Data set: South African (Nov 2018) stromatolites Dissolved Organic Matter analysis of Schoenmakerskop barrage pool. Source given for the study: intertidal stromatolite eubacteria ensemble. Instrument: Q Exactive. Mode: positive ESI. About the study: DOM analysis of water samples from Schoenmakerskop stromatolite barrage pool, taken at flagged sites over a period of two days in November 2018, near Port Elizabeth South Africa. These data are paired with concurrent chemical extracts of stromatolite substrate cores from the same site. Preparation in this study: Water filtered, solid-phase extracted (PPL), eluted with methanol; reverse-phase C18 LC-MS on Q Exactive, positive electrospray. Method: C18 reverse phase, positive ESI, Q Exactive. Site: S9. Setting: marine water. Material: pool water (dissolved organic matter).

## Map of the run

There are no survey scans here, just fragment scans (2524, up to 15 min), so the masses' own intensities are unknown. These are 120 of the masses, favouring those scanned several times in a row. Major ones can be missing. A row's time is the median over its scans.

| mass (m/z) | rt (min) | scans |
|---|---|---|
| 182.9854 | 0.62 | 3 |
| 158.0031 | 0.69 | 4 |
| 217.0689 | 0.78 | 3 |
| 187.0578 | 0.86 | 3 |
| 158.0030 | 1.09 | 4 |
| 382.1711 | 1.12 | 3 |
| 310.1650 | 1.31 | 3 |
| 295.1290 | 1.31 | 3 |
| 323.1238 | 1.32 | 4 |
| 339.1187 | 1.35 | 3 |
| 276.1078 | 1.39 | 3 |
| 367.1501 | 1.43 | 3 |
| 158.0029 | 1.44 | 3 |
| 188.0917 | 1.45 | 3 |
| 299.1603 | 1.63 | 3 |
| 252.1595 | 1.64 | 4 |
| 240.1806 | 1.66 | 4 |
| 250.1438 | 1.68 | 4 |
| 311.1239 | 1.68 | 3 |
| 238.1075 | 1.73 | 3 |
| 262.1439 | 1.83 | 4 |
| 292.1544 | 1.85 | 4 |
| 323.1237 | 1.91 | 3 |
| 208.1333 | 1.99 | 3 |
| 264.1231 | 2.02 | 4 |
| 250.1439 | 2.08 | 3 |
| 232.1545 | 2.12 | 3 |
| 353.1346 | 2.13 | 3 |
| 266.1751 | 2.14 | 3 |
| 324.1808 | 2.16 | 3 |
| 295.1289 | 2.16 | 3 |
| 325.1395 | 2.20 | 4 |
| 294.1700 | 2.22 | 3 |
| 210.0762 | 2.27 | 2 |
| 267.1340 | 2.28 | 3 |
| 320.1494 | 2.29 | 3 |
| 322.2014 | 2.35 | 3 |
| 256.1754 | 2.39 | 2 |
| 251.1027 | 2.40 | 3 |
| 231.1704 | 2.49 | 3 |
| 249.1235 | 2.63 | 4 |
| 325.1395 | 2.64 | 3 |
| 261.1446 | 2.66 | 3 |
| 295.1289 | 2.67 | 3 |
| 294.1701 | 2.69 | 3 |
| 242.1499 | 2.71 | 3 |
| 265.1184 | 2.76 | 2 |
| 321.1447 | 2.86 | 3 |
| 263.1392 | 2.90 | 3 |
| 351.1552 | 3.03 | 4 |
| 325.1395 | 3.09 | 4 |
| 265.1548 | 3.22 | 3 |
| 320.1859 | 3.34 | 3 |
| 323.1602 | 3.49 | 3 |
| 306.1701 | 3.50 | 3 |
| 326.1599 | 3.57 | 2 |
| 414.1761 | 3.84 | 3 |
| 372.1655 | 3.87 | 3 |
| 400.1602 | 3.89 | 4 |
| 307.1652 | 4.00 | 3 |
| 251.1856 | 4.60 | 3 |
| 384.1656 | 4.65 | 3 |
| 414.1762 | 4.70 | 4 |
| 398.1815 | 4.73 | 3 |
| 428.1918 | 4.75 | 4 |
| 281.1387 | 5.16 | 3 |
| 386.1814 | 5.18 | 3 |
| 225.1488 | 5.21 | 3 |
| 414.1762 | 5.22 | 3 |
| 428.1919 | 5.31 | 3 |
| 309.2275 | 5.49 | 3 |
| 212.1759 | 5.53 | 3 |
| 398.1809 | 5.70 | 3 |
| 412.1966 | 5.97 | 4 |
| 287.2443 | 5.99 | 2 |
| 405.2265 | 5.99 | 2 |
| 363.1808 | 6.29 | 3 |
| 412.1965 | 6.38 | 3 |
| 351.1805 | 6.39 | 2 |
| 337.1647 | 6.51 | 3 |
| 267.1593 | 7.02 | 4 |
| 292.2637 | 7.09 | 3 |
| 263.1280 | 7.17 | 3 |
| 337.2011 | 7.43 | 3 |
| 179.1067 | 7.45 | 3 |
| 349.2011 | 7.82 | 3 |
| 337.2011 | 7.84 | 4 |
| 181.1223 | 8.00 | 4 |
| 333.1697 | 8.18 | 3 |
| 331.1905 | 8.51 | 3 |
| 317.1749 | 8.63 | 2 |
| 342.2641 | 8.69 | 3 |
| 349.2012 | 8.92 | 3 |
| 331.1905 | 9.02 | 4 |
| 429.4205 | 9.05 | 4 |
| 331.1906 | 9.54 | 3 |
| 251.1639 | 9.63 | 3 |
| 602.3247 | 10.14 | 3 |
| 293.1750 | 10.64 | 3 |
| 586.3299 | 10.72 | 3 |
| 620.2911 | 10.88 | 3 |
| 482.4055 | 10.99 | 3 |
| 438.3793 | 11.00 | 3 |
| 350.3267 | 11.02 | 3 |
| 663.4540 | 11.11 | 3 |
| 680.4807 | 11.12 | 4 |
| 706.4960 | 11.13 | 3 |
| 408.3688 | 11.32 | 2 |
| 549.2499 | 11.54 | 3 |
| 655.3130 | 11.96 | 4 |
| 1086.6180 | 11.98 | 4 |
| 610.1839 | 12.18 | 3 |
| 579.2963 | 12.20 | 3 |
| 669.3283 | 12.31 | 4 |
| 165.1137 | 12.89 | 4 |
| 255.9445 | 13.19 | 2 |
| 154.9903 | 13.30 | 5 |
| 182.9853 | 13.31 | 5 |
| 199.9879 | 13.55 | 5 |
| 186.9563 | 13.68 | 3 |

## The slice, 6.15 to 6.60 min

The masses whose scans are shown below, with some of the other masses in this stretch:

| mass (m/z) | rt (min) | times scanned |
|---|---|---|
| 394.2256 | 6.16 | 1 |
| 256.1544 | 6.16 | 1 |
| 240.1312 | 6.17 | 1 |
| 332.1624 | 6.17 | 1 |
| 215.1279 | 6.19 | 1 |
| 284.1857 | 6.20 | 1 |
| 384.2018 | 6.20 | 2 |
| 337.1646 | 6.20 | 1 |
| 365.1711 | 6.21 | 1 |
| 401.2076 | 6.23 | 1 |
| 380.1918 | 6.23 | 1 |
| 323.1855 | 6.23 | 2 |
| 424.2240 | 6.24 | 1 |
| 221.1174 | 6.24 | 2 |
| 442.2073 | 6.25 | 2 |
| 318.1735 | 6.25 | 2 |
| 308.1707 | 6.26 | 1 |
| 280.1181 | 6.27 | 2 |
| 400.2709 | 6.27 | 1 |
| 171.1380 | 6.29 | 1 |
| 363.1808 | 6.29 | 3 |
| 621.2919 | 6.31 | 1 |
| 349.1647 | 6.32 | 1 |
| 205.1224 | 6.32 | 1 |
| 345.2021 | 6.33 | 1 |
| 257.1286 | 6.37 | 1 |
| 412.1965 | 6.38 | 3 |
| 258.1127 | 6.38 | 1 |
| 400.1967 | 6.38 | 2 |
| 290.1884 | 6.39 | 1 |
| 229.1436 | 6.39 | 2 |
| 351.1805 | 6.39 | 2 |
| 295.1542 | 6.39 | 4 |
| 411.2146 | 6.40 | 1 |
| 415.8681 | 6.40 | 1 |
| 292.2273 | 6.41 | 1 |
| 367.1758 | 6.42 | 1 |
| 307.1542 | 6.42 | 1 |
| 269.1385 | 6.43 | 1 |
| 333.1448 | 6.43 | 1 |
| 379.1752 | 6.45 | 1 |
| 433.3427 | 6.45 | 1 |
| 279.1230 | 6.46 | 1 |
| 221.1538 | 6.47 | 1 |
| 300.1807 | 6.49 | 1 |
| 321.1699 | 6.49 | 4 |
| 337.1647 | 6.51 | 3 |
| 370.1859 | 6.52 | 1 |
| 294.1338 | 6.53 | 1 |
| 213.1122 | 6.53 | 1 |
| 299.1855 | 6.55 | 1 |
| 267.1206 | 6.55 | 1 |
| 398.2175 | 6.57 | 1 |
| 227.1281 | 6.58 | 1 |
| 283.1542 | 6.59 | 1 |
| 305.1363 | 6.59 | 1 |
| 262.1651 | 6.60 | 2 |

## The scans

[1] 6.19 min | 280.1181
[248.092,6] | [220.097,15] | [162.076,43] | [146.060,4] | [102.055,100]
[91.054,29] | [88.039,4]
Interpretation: Tentatively dimethyl (2R)-2-[(2-phenylacetyl)amino]butanedioate, COC(=O)CC(NC(=O)Cc1ccccc1)C(=O)OC (C14H17NO5, [M+H]+). Class: Carboxylic acids and derivatives.
Candidates for C14H17NO5 [M+H]+, with the chance of each:
dimethyl (2R)-2-[(2-phenylacetyl)amino]butanedioate, COC(=O)CC(NC(=O)Cc1ccccc1)C(=O)OC (0.55)
not listed (0.45)
Peak assignments:
91.054 = C7H7+ (C7H11NO5 lost)
102.055 = C4H8NO2+ (C10H10O3 lost)
162.076 = C6H12NO4+ (C8H6O lost)
220.097 = C12H14NO3+ (C2H4O2 lost)
248.092 = C13H14NO4+ (CH4O lost)

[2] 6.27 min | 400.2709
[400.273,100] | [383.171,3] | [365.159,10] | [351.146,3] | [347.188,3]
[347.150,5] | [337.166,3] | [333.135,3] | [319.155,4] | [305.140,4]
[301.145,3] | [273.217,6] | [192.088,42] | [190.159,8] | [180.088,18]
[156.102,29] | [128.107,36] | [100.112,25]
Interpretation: By mass alone: 156.102 C8H14NO2+, 128.107 C7H14NO+, 100.112 C6H14N+.

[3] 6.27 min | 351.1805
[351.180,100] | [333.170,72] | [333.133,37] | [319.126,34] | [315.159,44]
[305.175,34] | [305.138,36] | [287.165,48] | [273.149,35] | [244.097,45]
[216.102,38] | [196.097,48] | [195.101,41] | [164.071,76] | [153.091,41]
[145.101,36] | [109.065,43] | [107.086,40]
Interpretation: C19H27O6+; most likely C19H26O6 as [M+H]+. No structure assigned.
Peak assignments:
107.086 = C8H11+
109.065 = C7H9O+
145.101 = C11H13+
153.091 = C9H13O2+ (C10H14O4 lost)
195.101 = C11H15O3+ (C8H12O3 lost)
273.149 = C17H21O3+ (C2H6O3 lost)
287.165 = C18H23O3+ (CH2O2 + H2O lost)
305.138 = C17H21O5+ (C2H6O lost)
305.175 = C18H25O4+ (CH2O2 lost)
315.159 = C19H23O4+ (2 H2O lost)
333.170 = C19H25O5+ (H2O lost)
351.180 = C19H27O6+ (precursor)

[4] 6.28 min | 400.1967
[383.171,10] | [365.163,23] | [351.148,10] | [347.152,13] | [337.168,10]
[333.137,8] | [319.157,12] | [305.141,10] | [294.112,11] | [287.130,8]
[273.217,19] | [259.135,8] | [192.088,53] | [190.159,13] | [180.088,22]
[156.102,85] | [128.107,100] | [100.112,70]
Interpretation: By mass alone: 156.102 C8H14NO2+, 128.107 C7H14NO+, 100.112 C6H14N+.

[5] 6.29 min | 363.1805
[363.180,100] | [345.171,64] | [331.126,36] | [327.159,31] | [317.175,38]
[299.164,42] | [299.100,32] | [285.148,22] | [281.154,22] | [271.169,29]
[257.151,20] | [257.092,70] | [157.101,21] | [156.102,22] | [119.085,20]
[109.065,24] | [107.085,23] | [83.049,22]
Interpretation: Ion formula C20H27O6+; adduct and structure open.
Peak assignments:
83.049 = C5H7O+
107.085 = C8H11+
109.065 = C7H9O+
119.085 = C9H11+
157.101 = C12H13+
271.169 = C18H23O2+ (C2H4O4 lost)
281.154 = C19H21O2+
285.148 = C18H21O3+ (C2H6O3 lost)
299.164 = C19H23O3+ (CH2O2 + H2O lost)
317.175 = C19H25O4+ (CH2O2 lost)
327.159 = C20H23O4+ (2 H2O lost)
363.180 = C20H27O6+ (precursor)

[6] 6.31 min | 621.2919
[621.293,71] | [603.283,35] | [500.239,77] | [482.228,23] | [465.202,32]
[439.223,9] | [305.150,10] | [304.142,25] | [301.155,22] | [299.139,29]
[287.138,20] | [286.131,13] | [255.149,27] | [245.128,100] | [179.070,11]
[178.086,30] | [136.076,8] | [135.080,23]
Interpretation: C33H41N4O8+; most likely C33H40N4O8 as [M+H]+. No structure assigned. Class: Tetrapyrroles and derivatives.
Peak assignments:
135.080 = C9H11O+
136.076 = C8H10NO+
178.086 = C10H12NO2+
179.070 = C10H11O3+
245.128 = C14H17N2O2+
255.149 = C16H19N2O+
286.131 = C16H18N2O3+•
287.138 = C16H19N2O3+
299.139 = C17H19N2O3+
301.155 = C17H21N2O3+
304.142 = C16H20N2O4+•
305.150 = C16H21N2O4+
439.223 = C25H31N2O5+ (C8H10N2O3 lost)
465.202 = C26H29N2O6+ (C7H12N2O2 lost)
482.228 = C26H32N3O6+ (C7H9NO2 lost)
500.239 = C26H34N3O7+ (C7H7NO lost)
603.283 = C33H39N4O7+ (H2O lost)
621.293 = C33H41N4O8+ (precursor)

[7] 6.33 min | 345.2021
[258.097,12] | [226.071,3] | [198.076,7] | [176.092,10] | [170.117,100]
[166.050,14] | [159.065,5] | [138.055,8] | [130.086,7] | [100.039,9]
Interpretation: C16H29N2O6+; most likely C16H28N2O6 as [M+H]+. No structure assigned. Class: Carboxylic acids and derivatives.
Peak assignments:
100.039 = C4H6NO2+
130.086 = C6H12NO2+
138.055 = C7H8NO2+
159.065 = C7H11O4+ (C9H18N2O2 lost)
166.050 = C8H8NO3+
170.117 = C9H16NO2+ (C7H13NO4 lost)
176.092 = C7H14NO4+ (C9H15NO2 lost)
198.076 = C9H12NO4+ (C7H17NO2 lost)
258.097 = C11H16NO6+ (C5H13N lost)

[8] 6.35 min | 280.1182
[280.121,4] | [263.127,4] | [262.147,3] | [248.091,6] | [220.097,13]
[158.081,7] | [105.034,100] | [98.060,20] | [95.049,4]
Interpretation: C14H18NO5+; most likely C14H17NO5 as [M+H]+. No structure assigned. Class: Carboxylic acids and derivatives. This scan alone may not settle the call.
Candidates for C14H17NO5 [M+H]+, with the chance of each:
dimethyl (2R)-2-[(2-phenylacetyl)amino]butanedioate, COC(=O)CC(NC(=O)Cc1ccccc1)C(=O)OC (0.44)
not listed (0.56)
Peak assignments:
98.060 = C5H8NO+ (C9H10O4 lost)
105.034 = C7H5O+ (C7H13NO4 lost)
158.081 = C7H12NO3+ (C7H6O2 lost)
220.097 = C12H14NO3+ (C2H4O2 lost)
248.091 = C13H14NO4+ (CH4O lost)
280.121 = C14H18NO5+ (precursor)

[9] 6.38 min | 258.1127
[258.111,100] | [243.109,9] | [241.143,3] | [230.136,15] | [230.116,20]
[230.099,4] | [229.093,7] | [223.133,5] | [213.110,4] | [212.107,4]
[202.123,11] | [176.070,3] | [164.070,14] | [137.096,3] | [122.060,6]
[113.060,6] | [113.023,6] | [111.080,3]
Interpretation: Tentative composition C15H16NO3+.
Peak assignments:
111.080 = C7H11O+ (C8H5NO2 lost)
113.023 = C5H5O3+ (C10H11N lost)
113.060 = C6H9O2+ (C9H7NO lost)
122.060 = C7H8NO+ (C8H8O2 lost)
137.096 = C9H13O+ (C6H3NO2 lost)
164.070 = C9H10NO2+ (C6H6O lost)
176.070 = C10H10NO2+ (C5H6O lost)
202.123 = C13H16NO+ (C2O2 lost)
212.107 = C14H14NO+ (CH2O2 lost)
258.111 = C15H16NO3+ (precursor)

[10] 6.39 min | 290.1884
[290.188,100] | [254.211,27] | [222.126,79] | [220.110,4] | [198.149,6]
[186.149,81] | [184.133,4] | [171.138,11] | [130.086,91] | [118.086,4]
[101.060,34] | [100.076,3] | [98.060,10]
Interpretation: Neutral losses: HCl to 254.211, C5H8 to 222.126. By mass alone: 171.138 C10H19O2+, 130.086 C6H12NO2+, 101.060 C5H9O2+, 98.060 C5H8NO+. Ranked ion formulas (unconfirmed): C14H29NO3P+, score 0.27.

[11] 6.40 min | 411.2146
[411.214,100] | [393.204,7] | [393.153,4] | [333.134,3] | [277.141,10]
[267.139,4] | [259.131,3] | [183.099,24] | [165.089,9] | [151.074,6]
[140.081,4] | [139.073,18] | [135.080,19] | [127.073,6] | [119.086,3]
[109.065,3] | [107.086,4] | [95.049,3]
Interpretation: C21H27N6O3+; most likely C21H26N6O3 as [M+H]+. No structure assigned. Class: Benzene and substituted derivatives.
Candidates for C21H26N6O3 [M+H]+, with the chance of each:
CC(C)(c1ccc(O)cc1)c1ccc(OCC(O)CNc2nc(N)nc(N)n2)cc1 (in silico) (0.21)
not listed (0.79)
Peak assignments:
95.049 = C6H7O+
107.086 = C8H11+
109.065 = C7H9O+
119.086 = C9H11+
135.080 = C9H11O+
151.074 = C7H9N3O+•
165.089 = C6H9N6+
183.099 = C6H11N6O+
259.131 = C14H17N3O2+•
277.141 = C12H17N6O2+ (C9H10O lost)
333.134 = C19H17N4O2+
393.204 = C21H25N6O2+ (H2O lost)
411.214 = C21H27N6O3+ (precursor)

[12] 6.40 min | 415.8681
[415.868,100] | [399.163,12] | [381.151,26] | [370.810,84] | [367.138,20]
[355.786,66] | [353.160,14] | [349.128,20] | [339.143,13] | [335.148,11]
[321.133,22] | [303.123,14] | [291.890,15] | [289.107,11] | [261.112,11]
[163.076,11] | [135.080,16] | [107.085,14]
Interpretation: Neutral losses: C2H7N to 370.810. By mass alone: 135.080 C9H11O+, 107.085 C8H11+.

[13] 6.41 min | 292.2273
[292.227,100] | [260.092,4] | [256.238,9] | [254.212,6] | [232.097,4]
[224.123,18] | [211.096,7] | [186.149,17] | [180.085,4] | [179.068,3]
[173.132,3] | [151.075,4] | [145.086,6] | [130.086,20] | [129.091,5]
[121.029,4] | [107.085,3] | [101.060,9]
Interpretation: By mass alone: 173.132 C13H17+, 151.075 C9H11O2+, 130.086 C6H12NO2+, 129.091 C7H13O2+, 107.085 C8H11+, 101.060 C5H9O2+.

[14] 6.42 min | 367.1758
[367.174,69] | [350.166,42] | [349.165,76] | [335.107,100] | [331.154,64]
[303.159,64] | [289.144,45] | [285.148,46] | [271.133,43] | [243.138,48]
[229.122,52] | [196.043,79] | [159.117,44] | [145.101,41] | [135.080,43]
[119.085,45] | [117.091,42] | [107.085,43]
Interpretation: Tentative composition C19H27O7+.
Peak assignments:
107.085 = C8H11+
117.091 = C6H13O2+
119.085 = C9H11+
135.080 = C9H11O+
145.101 = C11H13+
159.117 = C12H15+
229.122 = C15H17O2+ (C4H10O5 lost)
243.138 = C16H19O2+ (C3H8O5 lost)
271.133 = C17H19O3+
285.148 = C18H21O3+
289.144 = C17H21O4+ (C2H6O3 lost)
303.159 = C18H23O4+ (CH2O2 + H2O lost)
331.154 = C19H23O5+ (2 H2O lost)
349.165 = C19H25O6+ (H2O lost)
367.174 = C19H27O7+ (precursor)

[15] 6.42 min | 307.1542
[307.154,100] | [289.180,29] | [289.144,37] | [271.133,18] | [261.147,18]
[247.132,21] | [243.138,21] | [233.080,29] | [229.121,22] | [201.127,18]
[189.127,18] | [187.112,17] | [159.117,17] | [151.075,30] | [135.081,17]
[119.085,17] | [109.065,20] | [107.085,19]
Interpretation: C17H23O5+; most likely C17H22O5 as [M+H]+. No structure assigned.
Peak assignments:
107.085 = C8H11+
109.065 = C7H9O+ (C10H14O4 lost)
119.085 = C9H11+ (C8H12O5 lost)
135.081 = C9H11O+ (C8H12O4 lost)
151.075 = C9H11O2+ (C8H12O3 lost)
159.117 = C12H15+ (C5H8O5 lost)
187.112 = C13H15O+ (C4H8O4 lost)
189.127 = C13H17O+ (C4H6O4 lost)
201.127 = C14H17O+ (C3H6O4 lost)
229.121 = C15H17O2+ (C2H6O3 lost)
233.080 = C13H13O4+ (C4H10O lost)
243.138 = C16H19O2+ (CH2O2 + H2O lost)
247.132 = C15H19O3+ (C2H4O2 lost)
271.133 = C17H19O3+ (2 H2O lost)
289.144 = C17H21O4+ (H2O lost)
307.154 = C17H23O5+ (precursor)

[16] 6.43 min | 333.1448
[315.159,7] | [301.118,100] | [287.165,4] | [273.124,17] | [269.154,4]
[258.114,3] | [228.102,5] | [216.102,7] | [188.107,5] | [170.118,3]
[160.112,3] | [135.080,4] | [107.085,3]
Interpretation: C17H21N2O5+; most likely C17H20N2O5 as [M+H]+. No structure assigned.
Peak assignments:
188.107 = C12H14NO+ (C5H7NO4 lost)
216.102 = C13H14NO2+ (C4H7NO3 lost)
228.102 = C14H14NO2+ (C3H7NO3 lost)
273.124 = C15H17N2O3+ (C2H4O2 lost)
301.118 = C16H17N2O4+ (CH4O lost)

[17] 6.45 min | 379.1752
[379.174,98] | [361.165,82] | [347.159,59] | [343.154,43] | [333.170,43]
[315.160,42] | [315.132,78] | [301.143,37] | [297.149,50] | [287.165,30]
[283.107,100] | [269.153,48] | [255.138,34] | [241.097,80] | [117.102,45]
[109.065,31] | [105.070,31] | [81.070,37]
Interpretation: C20H27O7+; most likely C20H26O7 as [M+H]+. No structure assigned.
Peak assignments:
81.070 = C6H9+
105.070 = C8H9+
109.065 = C7H9O+
255.138 = C17H19O2+ (C3H8O5 lost)
269.153 = C18H21O2+ (C2H6O5 lost)
287.165 = C18H23O3+ (C2H4O4 lost)
297.149 = C19H21O3+
301.143 = C18H21O4+ (C2H6O3 lost)
333.170 = C19H25O5+ (CH2O2 lost)
343.154 = C20H23O5+ (2 H2O lost)
361.165 = C20H25O6+ (H2O lost)
379.174 = C20H27O7+ (precursor)

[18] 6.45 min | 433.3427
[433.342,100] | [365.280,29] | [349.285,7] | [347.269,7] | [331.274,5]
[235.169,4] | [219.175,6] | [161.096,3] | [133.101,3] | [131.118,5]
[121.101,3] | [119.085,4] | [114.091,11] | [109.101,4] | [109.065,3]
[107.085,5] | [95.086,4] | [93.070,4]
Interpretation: Tentative composition C26H45N2O3+.
Peak assignments:
93.070 = C7H9+
95.086 = C7H11+
107.085 = C8H11+
109.065 = C7H9O+
109.101 = C8H13+
114.091 = C6H12NO+
119.085 = C9H11+
121.101 = C9H13+
131.118 = C6H15N2O+
133.101 = C10H13+
161.096 = C11H13O+
219.175 = C15H23O+
235.169 = C15H23O2+ (C11H22N2O lost)
331.274 = C21H35N2O+ (C5H10O2 lost)
347.269 = C21H35N2O2+ (C5H10O lost)
349.285 = C21H37N2O2+ (C5H8O lost)
365.280 = C21H37N2O3+ (C5H8 lost)
433.342 = C26H45N2O3+ (precursor)

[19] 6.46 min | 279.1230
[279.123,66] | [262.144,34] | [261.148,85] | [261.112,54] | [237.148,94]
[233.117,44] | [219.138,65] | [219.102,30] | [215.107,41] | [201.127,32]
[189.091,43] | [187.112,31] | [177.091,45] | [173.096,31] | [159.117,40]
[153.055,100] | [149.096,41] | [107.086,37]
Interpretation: C15H19O5+; most likely C15H18O5 as [M+H]+. No structure assigned. This scan alone may not settle the call.
Peak assignments:
107.086 = C8H11+ (C7H8O5 lost)
149.096 = C10H13O+ (C5H6O4 lost)
153.055 = C8H9O3+ (C7H10O2 lost)
159.117 = C12H15+ (C3H4O5 lost)
173.096 = C12H13O+ (C3H6O4 lost)
177.091 = C11H13O2+ (C4H6O3 lost)
187.112 = C13H15O+ (C2H4O4 lost)
189.091 = C12H13O2+ (C3H6O3 lost)
201.127 = C14H17O+ (CH2O4 lost)
215.107 = C14H15O2+ (CH2O2 + H2O lost)
219.102 = C13H15O3+ (C2H4O2 lost)
233.117 = C14H17O3+ (CH2O2 lost)
261.112 = C15H17O4+ (H2O lost)
279.123 = C15H19O5+ (precursor)

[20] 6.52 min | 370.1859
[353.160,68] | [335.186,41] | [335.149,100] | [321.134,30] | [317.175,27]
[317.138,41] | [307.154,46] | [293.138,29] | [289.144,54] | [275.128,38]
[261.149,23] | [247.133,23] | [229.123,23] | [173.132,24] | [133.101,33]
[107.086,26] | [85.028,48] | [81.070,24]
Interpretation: C18H28NO7+; most likely C18H24O7 as [M+NH4]+. No structure assigned.
Peak assignments:
81.070 = C6H9+
85.028 = C4H5O2+
107.086 = C8H11+
133.101 = C10H13+
173.132 = C13H17+ (C5H11NO7 lost)
229.123 = C15H17O2+
247.133 = C15H19O3+ (C3H9NO4 lost)
261.149 = C16H21O3+ (C2H7NO4 lost)
275.128 = C16H19O4+
289.144 = C17H21O4+
293.138 = C16H21O5+ (C2H7NO2 lost)
307.154 = C17H23O5+ (CH5NO2 lost)
317.138 = C18H21O5+ (2 H2O + NH3 lost)
321.134 = C17H21O6+
335.149 = C18H23O6+ (H2O + NH3 lost)
353.160 = C18H25O7+ (NH3 lost)

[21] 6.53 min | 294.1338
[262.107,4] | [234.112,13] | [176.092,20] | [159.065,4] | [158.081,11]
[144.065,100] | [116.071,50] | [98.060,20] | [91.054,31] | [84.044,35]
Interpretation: Ion formula C15H20NO5+; adduct and structure open. Class: Carboxylic acids and derivatives.
Peak assignments:
84.044 = C4H6NO+
91.054 = C7H7+
98.060 = C5H8NO+ (C10H12O4 lost)
116.071 = C5H10NO2+ (C10H10O3 lost)
144.065 = C6H10NO3+ (C9H10O2 lost)
158.081 = C7H12NO3+ (C8H8O2 lost)
176.092 = C7H14NO4+ (C8H6O lost)
234.112 = C13H16NO3+ (C2H4O2 lost)

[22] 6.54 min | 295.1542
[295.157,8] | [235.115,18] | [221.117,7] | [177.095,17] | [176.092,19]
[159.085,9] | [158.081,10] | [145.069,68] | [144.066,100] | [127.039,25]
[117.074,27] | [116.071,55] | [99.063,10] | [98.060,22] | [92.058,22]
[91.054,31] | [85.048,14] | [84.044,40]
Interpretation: Tentative composition C16H23O5+. Some main peaks are unassigned, so the spectrum may be mixed.

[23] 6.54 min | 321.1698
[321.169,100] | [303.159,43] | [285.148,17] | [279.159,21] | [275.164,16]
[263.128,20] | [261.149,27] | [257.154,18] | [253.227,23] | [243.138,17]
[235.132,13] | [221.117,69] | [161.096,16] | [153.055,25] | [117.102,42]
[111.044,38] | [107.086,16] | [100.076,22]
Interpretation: Ion formula C18H25O5+; adduct and structure open.
Peak assignments:
107.086 = C8H11+
111.044 = C6H7O2+
153.055 = C8H9O3+ (C10H16O2 lost)
161.096 = C11H13O+ (C7H12O4 lost)
221.117 = C13H17O3+ (C5H8O2 lost)
235.132 = C14H19O3+ (C4H6O2 lost)
243.138 = C16H19O2+ (C2H6O3 lost)
257.154 = C17H21O2+ (CH2O2 + H2O lost)
261.149 = C16H21O3+ (C2H4O2 lost)
263.128 = C15H19O4+ (C3H6O lost)
275.164 = C17H23O3+ (CH2O2 lost)
279.159 = C16H23O4+ (C2H2O lost)
285.148 = C18H21O3+ (2 H2O lost)
303.159 = C18H23O4+ (H2O lost)
321.169 = C18H25O5+ (precursor)

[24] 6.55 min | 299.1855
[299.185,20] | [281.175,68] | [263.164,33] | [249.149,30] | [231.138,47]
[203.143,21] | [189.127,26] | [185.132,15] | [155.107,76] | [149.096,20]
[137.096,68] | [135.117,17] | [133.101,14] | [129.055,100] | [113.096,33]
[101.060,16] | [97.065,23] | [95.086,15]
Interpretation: Ion formula C16H27O5+; adduct and structure open.
Peak assignments:
95.086 = C7H11+
97.065 = C6H9O+
101.060 = C5H9O2+ (C11H18O3 lost)
113.096 = C7H13O+ (C9H14O4 lost)
129.055 = C6H9O3+ (C10H18O2 lost)
133.101 = C10H13+ (C6H14O5 lost)
135.117 = C10H15+ (C6H12O5 lost)
137.096 = C9H13O+ (C7H14O4 lost)
149.096 = C10H13O+ (C6H14O4 lost)
155.107 = C9H15O2+ (C7H12O3 lost)
185.132 = C14H17+
189.127 = C13H17O+
203.143 = C14H19O+
231.138 = C15H19O2+
249.149 = C15H21O3+
263.164 = C16H23O3+ (2 H2O lost)
281.175 = C16H25O4+ (H2O lost)
299.185 = C16H27O5+ (precursor)

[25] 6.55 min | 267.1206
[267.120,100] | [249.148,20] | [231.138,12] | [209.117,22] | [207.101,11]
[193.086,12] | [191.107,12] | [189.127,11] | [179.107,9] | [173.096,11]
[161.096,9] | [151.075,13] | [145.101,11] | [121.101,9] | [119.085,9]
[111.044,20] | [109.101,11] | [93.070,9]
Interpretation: C12H20NaO5+; most likely C12H20O5 as [M+Na]+. No structure assigned.
Peak assignments:
93.070 = C7H9+ (C5H11NaO5 lost)
109.101 = C8H13+ (C4H7NaO5 lost)
111.044 = C6H7O2+ (C6H13NaO3 lost)
119.085 = C9H11+
121.101 = C9H13+ (C3H7NaO5 lost)
145.101 = C11H13+
151.075 = C9H11O2+
161.096 = C11H13O+
173.096 = C12H13O+
179.107 = C11H15O2+
191.107 = C12H15O2+
193.086 = C11H13O3+
207.101 = C12H15O3+
209.117 = C12H17O3+
267.120 = C12H20NaO5+ (precursor)

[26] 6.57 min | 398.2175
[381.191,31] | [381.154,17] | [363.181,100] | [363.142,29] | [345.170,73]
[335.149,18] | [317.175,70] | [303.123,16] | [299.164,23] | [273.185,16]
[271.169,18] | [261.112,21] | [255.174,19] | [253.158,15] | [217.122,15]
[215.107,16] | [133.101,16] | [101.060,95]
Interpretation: C20H32NO7+; most likely C20H28O7 as [M+NH4]+. No structure assigned.
Peak assignments:
101.060 = C5H9O2+
133.101 = C10H13+
215.107 = C14H15O2+
217.122 = C14H17O2+ (C6H15NO5 lost)
253.158 = C18H21O+
255.174 = C18H23O+
271.169 = C18H23O2+
273.185 = C18H25O2+ (C2H7NO5 lost)
299.164 = C19H23O3+
303.123 = C17H19O5+
317.175 = C19H25O4+
335.149 = C18H23O6+
345.170 = C20H25O5+ (2 H2O + NH3 lost)
363.181 = C20H27O6+ (H2O + NH3 lost)
381.191 = C20H29O7+ (NH3 lost)

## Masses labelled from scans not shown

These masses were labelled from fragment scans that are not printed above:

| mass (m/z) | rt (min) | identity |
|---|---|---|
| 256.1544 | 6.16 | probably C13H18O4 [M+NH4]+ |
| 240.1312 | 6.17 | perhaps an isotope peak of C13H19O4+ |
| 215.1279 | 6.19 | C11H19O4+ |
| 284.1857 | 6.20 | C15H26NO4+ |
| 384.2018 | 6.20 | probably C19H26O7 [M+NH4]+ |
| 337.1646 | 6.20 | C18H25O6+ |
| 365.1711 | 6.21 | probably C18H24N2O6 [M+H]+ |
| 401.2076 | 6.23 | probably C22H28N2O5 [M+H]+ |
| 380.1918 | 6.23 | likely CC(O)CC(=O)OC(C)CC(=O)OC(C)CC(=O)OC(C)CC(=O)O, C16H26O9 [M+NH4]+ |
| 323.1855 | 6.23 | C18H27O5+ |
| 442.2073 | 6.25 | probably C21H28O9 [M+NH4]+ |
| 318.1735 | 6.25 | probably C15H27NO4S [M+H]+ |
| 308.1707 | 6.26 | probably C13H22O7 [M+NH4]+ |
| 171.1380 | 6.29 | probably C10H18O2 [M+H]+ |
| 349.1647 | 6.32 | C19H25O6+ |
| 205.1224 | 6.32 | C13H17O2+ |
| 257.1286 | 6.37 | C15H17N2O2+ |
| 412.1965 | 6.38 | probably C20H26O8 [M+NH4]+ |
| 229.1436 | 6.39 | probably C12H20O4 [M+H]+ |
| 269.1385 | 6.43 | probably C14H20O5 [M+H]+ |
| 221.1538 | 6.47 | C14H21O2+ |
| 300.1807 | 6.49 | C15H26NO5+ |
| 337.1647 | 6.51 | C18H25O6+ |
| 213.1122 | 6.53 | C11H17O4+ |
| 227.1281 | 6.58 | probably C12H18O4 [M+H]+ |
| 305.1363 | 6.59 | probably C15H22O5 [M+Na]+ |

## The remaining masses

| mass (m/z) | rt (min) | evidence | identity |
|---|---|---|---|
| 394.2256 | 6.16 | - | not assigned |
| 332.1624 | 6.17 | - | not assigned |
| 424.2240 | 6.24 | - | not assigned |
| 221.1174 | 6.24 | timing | probably [M+H-H2O]+ of the molecule that gives 256.1544 (C13H18O4) |
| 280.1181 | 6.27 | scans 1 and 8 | tentatively dimethyl (2R)-2-[(2-phenylacetyl)amino]butanedioate, C14H17NO5 [M+H]+ |
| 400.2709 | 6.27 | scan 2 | not assigned |
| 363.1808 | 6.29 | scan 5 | C20H27O6+ |
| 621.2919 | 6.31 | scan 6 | probably C33H40N4O8 [M+H]+ |
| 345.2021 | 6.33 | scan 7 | probably C16H28N2O6 [M+H]+ |
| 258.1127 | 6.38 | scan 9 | tentatively C15H16NO3+ |
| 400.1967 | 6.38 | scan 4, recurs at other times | not assigned (perhaps background, or a peak's tail) |
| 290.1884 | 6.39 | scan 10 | not assigned |
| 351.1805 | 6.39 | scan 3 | probably C19H26O6 [M+H]+ |
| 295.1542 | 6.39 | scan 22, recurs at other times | tentatively C16H23O5+ (the spectrum may be mixed) (perhaps background, or a peak's tail) |
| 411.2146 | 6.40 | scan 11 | probably C21H26N6O3 [M+H]+ |
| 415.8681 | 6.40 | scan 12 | not assigned |
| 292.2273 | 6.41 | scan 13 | not assigned |
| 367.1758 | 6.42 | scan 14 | tentatively C19H27O7+ |
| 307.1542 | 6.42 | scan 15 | probably C17H22O5 [M+H]+ |
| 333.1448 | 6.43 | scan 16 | probably C17H20N2O5 [M+H]+ |
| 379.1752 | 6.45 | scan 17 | probably C20H26O7 [M+H]+ |
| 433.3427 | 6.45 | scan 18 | tentatively C26H45N2O3+ |
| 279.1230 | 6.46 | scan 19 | probably C15H18O5 [M+H]+ |
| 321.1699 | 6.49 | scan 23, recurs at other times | C18H25O5+ (perhaps background, or a peak's tail) |
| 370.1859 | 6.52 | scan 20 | probably C18H24O7 [M+NH4]+ |
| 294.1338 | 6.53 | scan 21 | C15H20NO5+ |
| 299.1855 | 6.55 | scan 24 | C16H27O5+ |
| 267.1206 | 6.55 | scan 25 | probably C12H20O5 [M+Na]+ |
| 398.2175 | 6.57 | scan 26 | probably C20H28O7 [M+NH4]+ |
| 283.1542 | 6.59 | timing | probably [M+H]+ of the molecule that gives 305.1363 (C15H22O5) |
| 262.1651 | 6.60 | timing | probably [M+NH4]+ of the molecule that gives 267.1206 (C12H20O5) |

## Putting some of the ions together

- At 6.16 min, 2 masses probably come from one molecule, C13H18O4: 256.1544 [M+NH4]+ and 221.1174 [M+H-H2O]+.
- At 6.55 min, 2 masses probably come from one molecule, C12H20O5: 267.1206 [M+Na]+ and 262.1651 [M+NH4]+.
- At 6.59 min, 2 masses probably come from one molecule, C15H22O5: 305.1363 [M+Na]+ and 283.1542 [M+H]+.